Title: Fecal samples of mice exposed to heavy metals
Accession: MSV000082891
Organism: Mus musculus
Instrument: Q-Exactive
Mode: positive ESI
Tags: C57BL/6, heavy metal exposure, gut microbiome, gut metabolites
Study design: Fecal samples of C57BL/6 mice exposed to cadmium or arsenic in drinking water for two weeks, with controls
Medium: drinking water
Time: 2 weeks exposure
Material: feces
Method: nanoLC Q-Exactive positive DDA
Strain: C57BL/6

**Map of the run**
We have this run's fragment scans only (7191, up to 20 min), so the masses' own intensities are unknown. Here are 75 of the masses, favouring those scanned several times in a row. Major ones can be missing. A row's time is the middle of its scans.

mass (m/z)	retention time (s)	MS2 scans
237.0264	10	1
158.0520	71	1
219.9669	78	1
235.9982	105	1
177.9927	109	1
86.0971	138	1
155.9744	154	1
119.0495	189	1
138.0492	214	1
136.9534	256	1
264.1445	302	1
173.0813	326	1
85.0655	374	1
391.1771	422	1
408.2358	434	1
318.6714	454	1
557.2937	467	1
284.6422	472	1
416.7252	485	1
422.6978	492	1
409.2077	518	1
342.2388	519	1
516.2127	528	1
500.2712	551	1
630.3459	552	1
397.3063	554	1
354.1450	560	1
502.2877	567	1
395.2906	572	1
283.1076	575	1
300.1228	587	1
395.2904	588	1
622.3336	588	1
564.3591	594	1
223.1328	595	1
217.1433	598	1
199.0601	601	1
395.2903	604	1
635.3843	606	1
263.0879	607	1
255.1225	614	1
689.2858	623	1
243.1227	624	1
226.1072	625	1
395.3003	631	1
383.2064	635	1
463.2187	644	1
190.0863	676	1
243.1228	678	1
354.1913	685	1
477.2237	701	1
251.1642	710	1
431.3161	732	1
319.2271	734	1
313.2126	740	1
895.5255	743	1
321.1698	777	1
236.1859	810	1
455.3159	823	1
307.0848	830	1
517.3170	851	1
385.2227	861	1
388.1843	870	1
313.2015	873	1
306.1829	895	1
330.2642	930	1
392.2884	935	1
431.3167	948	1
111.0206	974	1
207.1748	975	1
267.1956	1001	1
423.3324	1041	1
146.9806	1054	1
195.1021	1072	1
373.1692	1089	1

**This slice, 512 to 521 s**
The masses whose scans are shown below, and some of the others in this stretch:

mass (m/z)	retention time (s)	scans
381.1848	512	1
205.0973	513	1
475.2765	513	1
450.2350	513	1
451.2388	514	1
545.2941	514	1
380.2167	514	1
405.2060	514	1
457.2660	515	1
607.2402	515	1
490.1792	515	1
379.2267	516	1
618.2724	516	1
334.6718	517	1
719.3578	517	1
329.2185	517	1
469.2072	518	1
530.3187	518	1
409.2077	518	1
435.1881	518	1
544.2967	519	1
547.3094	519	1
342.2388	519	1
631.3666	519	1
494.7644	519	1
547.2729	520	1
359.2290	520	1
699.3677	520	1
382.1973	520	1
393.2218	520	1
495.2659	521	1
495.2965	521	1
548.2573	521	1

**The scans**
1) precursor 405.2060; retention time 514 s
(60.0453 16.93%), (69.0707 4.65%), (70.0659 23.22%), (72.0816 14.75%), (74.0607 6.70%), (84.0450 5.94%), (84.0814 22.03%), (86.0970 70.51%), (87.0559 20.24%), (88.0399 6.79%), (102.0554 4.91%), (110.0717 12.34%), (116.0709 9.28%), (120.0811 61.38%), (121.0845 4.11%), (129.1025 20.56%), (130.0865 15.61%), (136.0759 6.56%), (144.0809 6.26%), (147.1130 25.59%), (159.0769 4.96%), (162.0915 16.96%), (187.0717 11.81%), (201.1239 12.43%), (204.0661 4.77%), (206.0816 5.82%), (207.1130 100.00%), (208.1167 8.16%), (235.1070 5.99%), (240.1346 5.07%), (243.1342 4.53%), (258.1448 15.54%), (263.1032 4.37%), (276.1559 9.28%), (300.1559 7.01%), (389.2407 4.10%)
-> Formula candidates: C18H33N2O6S+, score 0.15. Small ions: 147.1130 C6H15N2O2+, 144.0809 C10H10N+, 120.0811 C8H10N+, 116.0709 C5H10NO2+, 110.0717 C5H8N3+, 88.0399 C3H6NO2+, 87.0559 C3H7N2O+, 86.0970 C5H12N+, 84.0814 C5H10N+, 84.0450 C4H6NO+, 74.0607 C3H8NO+, 72.0816 C4H10N+, 70.0659 C4H8N+, 60.0453 C2H6NO+. Possible markers: 120.0811 (phenylalanine immonium), 86.0970 (leucine or isoleucine immonium), 84.0814 (lysine or pipecolate immonium).

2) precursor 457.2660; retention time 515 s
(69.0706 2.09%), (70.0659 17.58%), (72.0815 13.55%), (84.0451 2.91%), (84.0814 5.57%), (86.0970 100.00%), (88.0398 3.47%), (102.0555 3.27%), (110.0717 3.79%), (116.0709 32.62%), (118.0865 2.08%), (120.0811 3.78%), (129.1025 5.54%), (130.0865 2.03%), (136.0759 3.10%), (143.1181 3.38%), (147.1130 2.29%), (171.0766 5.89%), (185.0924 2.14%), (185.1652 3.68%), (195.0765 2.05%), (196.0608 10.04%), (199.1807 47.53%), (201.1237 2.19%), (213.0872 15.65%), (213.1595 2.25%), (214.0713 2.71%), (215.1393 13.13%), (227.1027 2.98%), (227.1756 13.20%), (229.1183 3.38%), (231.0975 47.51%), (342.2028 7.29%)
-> Ion C21H37N4O7+, likely [M+H]+ of C21H36N4O7; structure open. Estimated probability 0.98.
Peak formulas, by exact mass:
- 70.0659 C4H8N+
- 72.0815 C4H10N+
- 84.0814 C5H10N+
- 86.0970 C5H12N+
- 116.0709 C5H10NO2+
- 129.1025 C6H13N2O+
- 171.0766 C7H11N2O3+
- 196.0608 C9H10NO4+
- 199.1807 C11H23N2O+
- 213.0872 C9H13N2O4+
- 215.1393 C10H19N2O3+
- 227.1756 C12H23N2O2+
- 231.0975 C9H15N2O5+
- 342.2028 C16H28N3O5+

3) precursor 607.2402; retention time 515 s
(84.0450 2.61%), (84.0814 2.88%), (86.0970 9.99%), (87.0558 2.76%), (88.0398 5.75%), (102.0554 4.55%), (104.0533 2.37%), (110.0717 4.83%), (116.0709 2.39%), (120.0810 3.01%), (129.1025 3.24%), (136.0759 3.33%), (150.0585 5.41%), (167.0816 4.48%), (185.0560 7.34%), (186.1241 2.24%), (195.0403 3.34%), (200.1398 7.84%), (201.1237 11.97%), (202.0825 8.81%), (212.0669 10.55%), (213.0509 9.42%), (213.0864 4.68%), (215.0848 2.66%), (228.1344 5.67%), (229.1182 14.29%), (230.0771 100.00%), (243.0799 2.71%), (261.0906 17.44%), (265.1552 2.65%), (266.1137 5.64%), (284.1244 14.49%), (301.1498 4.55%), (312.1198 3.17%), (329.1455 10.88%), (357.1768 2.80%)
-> Small ions: 88.0398 C3H6NO2+, 86.0970 C5H12N+.

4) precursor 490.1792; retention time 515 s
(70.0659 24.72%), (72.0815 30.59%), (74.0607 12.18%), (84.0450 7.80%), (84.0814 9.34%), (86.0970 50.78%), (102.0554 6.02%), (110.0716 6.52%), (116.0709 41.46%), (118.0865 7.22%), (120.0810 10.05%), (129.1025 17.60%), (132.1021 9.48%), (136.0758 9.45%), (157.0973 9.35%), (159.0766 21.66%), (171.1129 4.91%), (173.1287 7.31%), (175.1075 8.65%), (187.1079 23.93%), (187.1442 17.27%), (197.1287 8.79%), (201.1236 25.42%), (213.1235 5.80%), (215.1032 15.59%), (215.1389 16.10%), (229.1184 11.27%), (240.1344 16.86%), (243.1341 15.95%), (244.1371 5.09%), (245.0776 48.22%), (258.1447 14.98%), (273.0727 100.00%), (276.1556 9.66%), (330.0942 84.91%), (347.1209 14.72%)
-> Small ions: 159.0766 C6H11N2O3+, 120.0810 C8H10N+, 118.0865 C5H12NO2+, 116.0709 C5H10NO2+, 110.0716 C5H8N3+, 102.0554 C4H8NO2+, 86.0970 C5H12N+, 84.0814 C5H10N+, 84.0450 C4H6NO+, 74.0607 C3H8NO+, 72.0815 C4H10N+, 70.0659 C4H8N+. Possible markers: 86.0970 (leucine or isoleucine immonium), 70.0659 (proline immonium).

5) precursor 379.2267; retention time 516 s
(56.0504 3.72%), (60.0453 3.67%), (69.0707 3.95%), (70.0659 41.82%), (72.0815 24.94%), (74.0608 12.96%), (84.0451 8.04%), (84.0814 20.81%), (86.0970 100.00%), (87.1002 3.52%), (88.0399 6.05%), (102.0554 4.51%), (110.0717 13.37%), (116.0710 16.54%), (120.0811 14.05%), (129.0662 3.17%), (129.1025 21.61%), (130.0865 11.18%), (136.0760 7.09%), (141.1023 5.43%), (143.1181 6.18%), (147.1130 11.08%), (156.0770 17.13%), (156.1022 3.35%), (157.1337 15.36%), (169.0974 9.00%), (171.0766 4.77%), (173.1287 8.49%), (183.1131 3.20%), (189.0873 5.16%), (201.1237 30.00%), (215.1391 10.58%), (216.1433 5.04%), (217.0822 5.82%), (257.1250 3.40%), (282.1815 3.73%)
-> Formula candidates: C17H35N2O5S+, score 0.17. Small ions: 156.0770 C6H10N3O2+, 147.1130 C6H15N2O2+, 120.0811 C8H10N+, 116.0710 C5H10NO2+, 110.0717 C5H8N3+, 88.0399 C3H6NO2+, 86.0970 C5H12N+, 84.0814 C5H10N+, 84.0451 C4H6NO+, 74.0608 C3H8NO+, 72.0815 C4H10N+, 70.0659 C4H8N+. Possible markers: 86.0970 (leucine or isoleucine immonium), 84.0814 (lysine or pipecolate immonium), 70.0659 (proline immonium).

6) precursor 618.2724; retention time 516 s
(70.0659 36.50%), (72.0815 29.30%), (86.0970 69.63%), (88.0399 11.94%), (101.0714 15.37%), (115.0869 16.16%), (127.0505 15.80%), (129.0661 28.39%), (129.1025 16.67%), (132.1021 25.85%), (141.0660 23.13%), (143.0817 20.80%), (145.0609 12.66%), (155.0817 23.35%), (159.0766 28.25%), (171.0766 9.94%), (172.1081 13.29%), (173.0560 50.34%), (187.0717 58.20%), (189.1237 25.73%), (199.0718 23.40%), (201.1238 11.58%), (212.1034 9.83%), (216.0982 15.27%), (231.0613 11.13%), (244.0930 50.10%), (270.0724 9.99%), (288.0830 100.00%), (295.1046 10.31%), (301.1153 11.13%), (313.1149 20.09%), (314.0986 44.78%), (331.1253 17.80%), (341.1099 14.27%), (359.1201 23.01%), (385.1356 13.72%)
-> Small ions: 173.0560 C6H9N2O4+, 172.1081 C7H14N3O2+, 171.0766 C7H11N2O3+, 159.0766 C6H11N2O3+, 145.0609 C5H9N2O3+, 143.0817 C6H11N2O2+, 141.0660 C6H9N2O2+, 129.0661 C5H9N2O2+, 127.0505 C5H7N2O2+, 115.0869 C5H11N2O+, 101.0714 C4H9N2O+, 88.0399 C3H6NO2+, 86.0970 C5H12N+, 72.0815 C4H10N+, 70.0659 C4H8N+. Possible markers: 86.0970 (leucine or isoleucine immonium), 70.0659 (proline immonium).

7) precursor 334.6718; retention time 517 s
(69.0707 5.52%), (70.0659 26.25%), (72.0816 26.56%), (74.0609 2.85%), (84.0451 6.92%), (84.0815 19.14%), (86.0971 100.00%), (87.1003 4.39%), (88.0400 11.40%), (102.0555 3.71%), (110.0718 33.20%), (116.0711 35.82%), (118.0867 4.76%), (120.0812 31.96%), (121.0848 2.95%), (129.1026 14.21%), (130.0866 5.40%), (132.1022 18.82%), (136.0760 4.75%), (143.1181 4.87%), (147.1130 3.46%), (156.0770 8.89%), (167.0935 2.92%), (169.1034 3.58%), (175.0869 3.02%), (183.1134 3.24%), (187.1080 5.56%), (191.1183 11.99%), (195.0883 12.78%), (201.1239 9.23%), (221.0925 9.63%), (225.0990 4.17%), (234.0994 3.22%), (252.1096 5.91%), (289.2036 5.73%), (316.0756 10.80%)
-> Small ions: 120.0812 C8H10N+, 116.0711 C5H10NO2+, 110.0718 C5H8N3+, 88.0400 C3H6NO2+, 86.0971 C5H12N+, 84.0815 C5H10N+, 84.0451 C4H6NO+, 72.0816 C4H10N+, 70.0659 C4H8N+, 69.0707 C5H9+. Possible markers: 120.0812 (phenylalanine immonium), 110.0718 (histidine immonium), 86.0971 (leucine or isoleucine immonium).

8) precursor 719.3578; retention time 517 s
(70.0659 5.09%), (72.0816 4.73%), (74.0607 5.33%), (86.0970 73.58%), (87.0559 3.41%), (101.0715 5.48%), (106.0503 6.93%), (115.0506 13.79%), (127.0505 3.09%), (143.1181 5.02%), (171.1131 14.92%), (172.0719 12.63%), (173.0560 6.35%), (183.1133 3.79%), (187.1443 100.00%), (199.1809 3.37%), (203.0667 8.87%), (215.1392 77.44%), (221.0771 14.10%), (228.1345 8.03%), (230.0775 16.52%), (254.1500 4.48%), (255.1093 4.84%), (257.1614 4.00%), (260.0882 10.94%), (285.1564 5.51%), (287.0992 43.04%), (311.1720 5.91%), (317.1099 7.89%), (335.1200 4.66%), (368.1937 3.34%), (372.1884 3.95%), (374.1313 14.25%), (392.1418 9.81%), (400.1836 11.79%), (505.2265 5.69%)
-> Small ions: 173.0560 C6H9N2O4+, 172.0719 C6H10N3O3+, 115.0506 C4H7N2O2+, 106.0503 C3H8NO3+, 101.0715 C4H9N2O+, 86.0970 C5H12N+, 74.0607 C3H8NO+, 70.0659 C4H8N+. Possible markers: 86.0970 (leucine or isoleucine immonium).

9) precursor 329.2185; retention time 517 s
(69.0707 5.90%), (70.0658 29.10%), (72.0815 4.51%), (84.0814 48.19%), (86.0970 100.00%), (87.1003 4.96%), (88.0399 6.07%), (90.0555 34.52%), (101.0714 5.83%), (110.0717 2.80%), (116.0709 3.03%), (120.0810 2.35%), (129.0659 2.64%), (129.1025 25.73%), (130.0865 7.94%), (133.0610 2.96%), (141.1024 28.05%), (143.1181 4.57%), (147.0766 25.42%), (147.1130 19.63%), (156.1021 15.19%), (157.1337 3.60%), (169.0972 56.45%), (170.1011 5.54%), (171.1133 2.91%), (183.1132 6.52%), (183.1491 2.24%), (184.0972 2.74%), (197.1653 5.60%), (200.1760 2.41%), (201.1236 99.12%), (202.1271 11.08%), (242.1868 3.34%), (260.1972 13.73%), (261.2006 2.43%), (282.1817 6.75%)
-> Best ion formula, uncertain: C15H29N4O4+. Estimated probability 0.59.
Peak formulas, by exact mass:
- 69.0707 C5H9+
- 70.0658 C4H8N+
- 72.0815 C4H10N+
- 84.0814 C5H10N+
- 86.0970 C5H12N+
- 88.0399 C3H6NO2+
- 90.0555 C3H8NO2+
- 101.0714 C4H9N2O+
- 129.1025 C6H13N2O+
- 130.0865 C6H12NO2+
- 141.1024 C7H13N2O+
- 143.1181 C7H15N2O+
- 147.0766 C5H11N2O3+
- 147.1130 C6H15N2O2+
- 156.1021 C8H14NO2+
- 169.0972 C8H13N2O2+
- 183.1132 C9H15N2O2+
- 197.1653 C11H21N2O+
- 201.1236 C9H17N2O3+
- 260.1972 C12H26N3O3+ (C3H3NO lost)
- 282.1817 C14H24N3O3+ (CH5NO lost)

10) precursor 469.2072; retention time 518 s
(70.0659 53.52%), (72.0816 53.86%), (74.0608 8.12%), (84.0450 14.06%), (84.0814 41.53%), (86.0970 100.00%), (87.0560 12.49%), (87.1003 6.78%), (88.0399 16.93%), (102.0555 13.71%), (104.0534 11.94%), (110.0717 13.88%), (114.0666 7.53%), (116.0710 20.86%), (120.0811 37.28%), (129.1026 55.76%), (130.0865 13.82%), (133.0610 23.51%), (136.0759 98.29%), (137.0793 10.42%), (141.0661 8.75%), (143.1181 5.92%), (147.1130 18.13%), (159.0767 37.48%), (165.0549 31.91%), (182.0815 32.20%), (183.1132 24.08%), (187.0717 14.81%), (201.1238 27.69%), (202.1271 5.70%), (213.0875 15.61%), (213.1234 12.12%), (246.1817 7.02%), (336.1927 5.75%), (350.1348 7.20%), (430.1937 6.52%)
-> Small ions: 159.0767 C6H11N2O3+, 147.1130 C6H15N2O2+, 141.0661 C6H9N2O2+, 120.0811 C8H10N+, 116.0710 C5H10NO2+, 114.0666 C4H8N3O+, 110.0717 C5H8N3+, 102.0555 C4H8NO2+, 88.0399 C3H6NO2+, 87.0560 C3H7N2O+, 86.0970 C5H12N+, 84.0814 C5H10N+, 84.0450 C4H6NO+, 74.0608 C3H8NO+, 72.0816 C4H10N+, 70.0659 C4H8N+. Possible markers: 120.0811 (phenylalanine immonium), 86.0970 (leucine or isoleucine immonium), 84.0814 (lysine or pipecolate immonium).

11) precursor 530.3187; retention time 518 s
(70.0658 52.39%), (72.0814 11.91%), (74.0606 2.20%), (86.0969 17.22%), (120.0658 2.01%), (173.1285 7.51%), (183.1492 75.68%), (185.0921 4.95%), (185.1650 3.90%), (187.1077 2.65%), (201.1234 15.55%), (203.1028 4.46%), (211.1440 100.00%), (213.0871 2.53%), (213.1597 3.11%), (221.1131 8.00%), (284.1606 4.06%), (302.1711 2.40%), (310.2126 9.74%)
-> Ion C24H44N5O8+, likely [M+H]+ of C24H43N5O8; structure open. Estimated probability 0.99.
Peak formulas, by exact mass:
- 70.0658 C4H8N+
- 72.0814 C4H10N+
- 86.0969 C5H12N+
- 173.1285 C8H17N2O2+
- 183.1492 C10H19N2O+
- 185.0921 C8H13N2O3+
- 201.1234 C9H17N2O3+
- 203.1028 C8H15N2O4+
- 284.1606 C13H22N3O4+
- 310.2126 C16H28N3O3+

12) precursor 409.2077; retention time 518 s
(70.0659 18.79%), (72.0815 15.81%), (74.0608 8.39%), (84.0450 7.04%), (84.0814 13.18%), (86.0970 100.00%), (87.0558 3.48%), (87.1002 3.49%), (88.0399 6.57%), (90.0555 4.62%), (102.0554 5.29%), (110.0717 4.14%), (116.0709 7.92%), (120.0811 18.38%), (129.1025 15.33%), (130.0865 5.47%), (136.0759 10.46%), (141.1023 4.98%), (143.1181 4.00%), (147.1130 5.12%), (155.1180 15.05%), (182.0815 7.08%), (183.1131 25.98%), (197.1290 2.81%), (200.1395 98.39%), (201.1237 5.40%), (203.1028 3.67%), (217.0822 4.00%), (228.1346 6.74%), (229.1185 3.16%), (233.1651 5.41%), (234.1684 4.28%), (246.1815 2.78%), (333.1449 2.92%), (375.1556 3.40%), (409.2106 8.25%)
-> Tentatively Asn-Ile-Tyr, CCC(C)C(NC(=O)C(N)CC(N)=O)C(=O)NC(Cc1ccc(O)cc1)C(=O)O or a related isomer (C19H28N4O6, [M+H]+). Estimated probability 0.52. Likely class: Polypeptides.
Chance of each structure for C19H28N4O6 [M+H]+:
- Asn-Ile-Tyr, CCC(C)C(NC(=O)C(N)CC(N)=O)C(=O)NC(Cc1ccc(O)cc1)C(=O)O (0.15)
- Asn-Leu-Tyr, CC(C)CC(NC(=O)C(N)CC(N)=O)C(=O)NC(Cc1ccc(O)cc1)C(=O)O (0.04)
- Ile-Asn-Tyr, CCC(C)C(N)C(=O)NC(CC(N)=O)C(=O)NC(Cc1ccc(O)cc1)C(=O)O (0.04)
- none of these (0.77)
Peak formulas, by exact mass:
- 70.0659 C4H8N+
- 72.0815 C4H10N+
- 74.0608 C3H8NO+
- 84.0450 C4H6NO+
- 84.0814 C5H10N+
- 86.0970 C5H12N+
- 88.0399 C3H6NO2+
- 90.0555 C3H8NO2+
- 102.0554 C4H8NO2+
- 110.0717 C5H8N3+
- 116.0709 C5H10NO2+
- 120.0811 C8H10N+
- 129.1025 C6H13N2O+
- 130.0865 C6H12NO2+
- 136.0759 C8H10NO+
- 141.1023 C7H13N2O+
- 143.1181 C7H15N2O+
- 147.1130 C6H15N2O2+
- 155.1180 C8H15N2O+
- 182.0815 C9H12NO3+
- 183.1131 C9H15N2O2+
- 200.1395 C9H18N3O2+
- 201.1237 C9H17N2O3+
- 217.0822 C8H13N2O5+
- 228.1346 C10H18N3O3+
- 233.1651 C14H21N2O+
- 409.2106 precursor

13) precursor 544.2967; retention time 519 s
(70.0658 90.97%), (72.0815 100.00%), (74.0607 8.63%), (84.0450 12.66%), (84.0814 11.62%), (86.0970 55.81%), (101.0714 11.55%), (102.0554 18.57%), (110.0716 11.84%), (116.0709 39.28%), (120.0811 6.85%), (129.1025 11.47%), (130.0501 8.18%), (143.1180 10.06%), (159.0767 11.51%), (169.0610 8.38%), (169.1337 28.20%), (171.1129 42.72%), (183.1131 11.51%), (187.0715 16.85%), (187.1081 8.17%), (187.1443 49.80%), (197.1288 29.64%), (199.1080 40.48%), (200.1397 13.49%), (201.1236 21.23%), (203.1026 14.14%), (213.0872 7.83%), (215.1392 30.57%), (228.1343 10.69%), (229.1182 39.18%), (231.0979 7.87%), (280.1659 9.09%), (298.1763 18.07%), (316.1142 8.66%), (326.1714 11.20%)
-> Ion C24H42N5O9+, likely [M+H]+ of C24H41N5O9; structure open. This scan alone may not settle the call. Estimated probability 0.82.
Peak formulas, by exact mass:
- 70.0658 C4H8N+
- 72.0815 C4H10N+
- 74.0607 C3H8NO+
- 84.0450 C4H6NO+
- 84.0814 C5H10N+
- 86.0970 C5H12N+
- 101.0714 C4H9N2O+
- 102.0554 C4H8NO2+
- 110.0716 C5H8N3+
- 116.0709 C5H10NO2+
- 120.0811 C8H10N+
- 129.1025 C6H13N2O+
- 130.0501 C5H8NO3+
- 143.1180 C7H15N2O+
- 159.0767 C6H11N2O3+
- 169.0610 C7H9N2O3+
- 169.1337 C9H17N2O+
- 171.1129 C8H15N2O2+
- 183.1131 C9H15N2O2+
- 187.0715 C7H11N2O4+
- 187.1081 C8H15N2O3+
- 187.1443 C9H19N2O2+
- 197.1288 C10H17N2O2+
- 199.1080 C9H15N2O3+
- 200.1397 C9H18N3O2+
- 201.1236 C9H17N2O3+
- 203.1026 C8H15N2O4+
- 213.0872 C9H13N2O4+
- 215.1392 C10H19N2O3+
- 228.1343 C10H18N3O3+
- 231.0979 C9H15N2O5+
- 280.1659 C14H22N3O3+
- 298.1763 C14H24N3O4+
- 316.1142 C12H18N3O7+
- 326.1714 C15H24N3O5+

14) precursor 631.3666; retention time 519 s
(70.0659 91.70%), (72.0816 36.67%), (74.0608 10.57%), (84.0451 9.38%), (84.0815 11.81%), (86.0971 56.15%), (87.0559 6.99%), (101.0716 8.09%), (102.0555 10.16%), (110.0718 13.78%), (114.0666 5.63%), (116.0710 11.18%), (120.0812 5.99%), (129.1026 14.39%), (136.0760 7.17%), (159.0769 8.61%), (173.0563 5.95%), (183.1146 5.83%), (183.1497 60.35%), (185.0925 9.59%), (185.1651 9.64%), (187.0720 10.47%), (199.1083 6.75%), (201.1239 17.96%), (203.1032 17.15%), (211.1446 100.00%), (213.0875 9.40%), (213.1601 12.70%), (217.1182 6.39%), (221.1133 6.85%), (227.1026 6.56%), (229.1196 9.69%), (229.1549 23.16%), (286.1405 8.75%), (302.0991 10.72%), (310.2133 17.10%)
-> Best ion formula, uncertain: C28H51N6O10+. This ion alone may not settle the call. Estimated probability 0.60.
Peak formulas, by exact mass:
- 70.0659 C4H8N+
- 72.0816 C4H10N+
- 74.0608 C3H8NO+
- 84.0451 C4H6NO+
- 84.0815 C5H10N+
- 86.0971 C5H12N+
- 87.0559 C3H7N2O+
- 101.0716 C4H9N2O+
- 102.0555 C4H8NO2+
- 110.0718 C5H8N3+
- 114.0666 C4H8N3O+
- 116.0710 C5H10NO2+
- 120.0812 C8H10N+
- 129.1026 C6H13N2O+
- 136.0760 C8H10NO+
- 159.0769 C6H11N2O3+
- 173.0563 C6H9N2O4+
- 183.1497 C10H19N2O+
- 185.0925 C8H13N2O3+
- 185.1651 C10H21N2O+
- 187.0720 C7H11N2O4+
- 199.1083 C9H15N2O3+
- 201.1239 C9H17N2O3+
- 203.1032 C8H15N2O4+
- 211.1446 C11H19N2O2+
- 213.0875 C9H13N2O4+
- 213.1601 C11H21N2O2+
- 221.1133 C8H17N2O5+
- 229.1549 C11H21N2O3+
- 286.1405 C12H20N3O5+
- 310.2133 C16H28N3O3+

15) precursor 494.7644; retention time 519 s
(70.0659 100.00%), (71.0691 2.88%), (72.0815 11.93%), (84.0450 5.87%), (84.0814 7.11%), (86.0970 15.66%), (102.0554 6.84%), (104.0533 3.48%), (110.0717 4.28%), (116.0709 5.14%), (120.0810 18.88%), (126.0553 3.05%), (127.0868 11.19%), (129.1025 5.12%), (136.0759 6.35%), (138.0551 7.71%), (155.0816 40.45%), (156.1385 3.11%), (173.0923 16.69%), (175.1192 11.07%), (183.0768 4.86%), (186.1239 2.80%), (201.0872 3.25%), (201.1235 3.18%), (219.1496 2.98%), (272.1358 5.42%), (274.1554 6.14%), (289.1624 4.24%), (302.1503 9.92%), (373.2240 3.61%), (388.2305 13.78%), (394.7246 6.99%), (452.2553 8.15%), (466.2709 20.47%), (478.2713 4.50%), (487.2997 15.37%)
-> Small ions: 173.0923 C7H13N2O3+, 120.0810 C8H10N+, 116.0709 C5H10NO2+, 102.0554 C4H8NO2+, 86.0970 C5H12N+, 84.0814 C5H10N+, 84.0450 C4H6NO+, 72.0815 C4H10N+, 70.0659 C4H8N+. Possible markers: 120.0810 (phenylalanine immonium), 86.0970 (leucine or isoleucine immonium), 70.0659 (proline immonium).

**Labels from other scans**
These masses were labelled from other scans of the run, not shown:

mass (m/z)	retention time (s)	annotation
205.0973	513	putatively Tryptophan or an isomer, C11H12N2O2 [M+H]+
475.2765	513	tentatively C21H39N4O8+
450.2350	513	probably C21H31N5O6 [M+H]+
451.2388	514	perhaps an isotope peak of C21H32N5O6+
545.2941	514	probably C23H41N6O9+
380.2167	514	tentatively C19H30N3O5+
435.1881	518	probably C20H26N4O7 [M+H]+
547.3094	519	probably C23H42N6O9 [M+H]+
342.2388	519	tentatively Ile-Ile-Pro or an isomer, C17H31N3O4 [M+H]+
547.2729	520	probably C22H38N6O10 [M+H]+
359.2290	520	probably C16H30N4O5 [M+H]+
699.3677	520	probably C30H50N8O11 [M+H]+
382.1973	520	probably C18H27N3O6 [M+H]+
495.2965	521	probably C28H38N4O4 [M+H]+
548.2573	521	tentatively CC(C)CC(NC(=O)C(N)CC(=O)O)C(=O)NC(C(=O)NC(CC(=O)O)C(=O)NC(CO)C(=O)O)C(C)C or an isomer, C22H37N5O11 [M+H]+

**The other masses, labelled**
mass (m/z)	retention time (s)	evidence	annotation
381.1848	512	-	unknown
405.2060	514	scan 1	unknown
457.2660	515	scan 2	probably C21H36N4O7 [M+H]+
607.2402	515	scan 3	unknown
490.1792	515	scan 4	unknown
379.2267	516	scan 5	unknown
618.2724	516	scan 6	unknown
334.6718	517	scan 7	unknown
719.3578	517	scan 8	unknown
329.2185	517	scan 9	tentatively C15H29N4O4+
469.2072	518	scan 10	unknown
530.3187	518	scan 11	probably C24H43N5O8 [M+H]+
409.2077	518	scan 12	tentatively Asn-Ile-Tyr or an isomer, C19H28N4O6 [M+H]+
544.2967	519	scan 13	probably C24H41N5O9 [M+H]+
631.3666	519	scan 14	tentatively C28H51N6O10+
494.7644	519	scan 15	unknown
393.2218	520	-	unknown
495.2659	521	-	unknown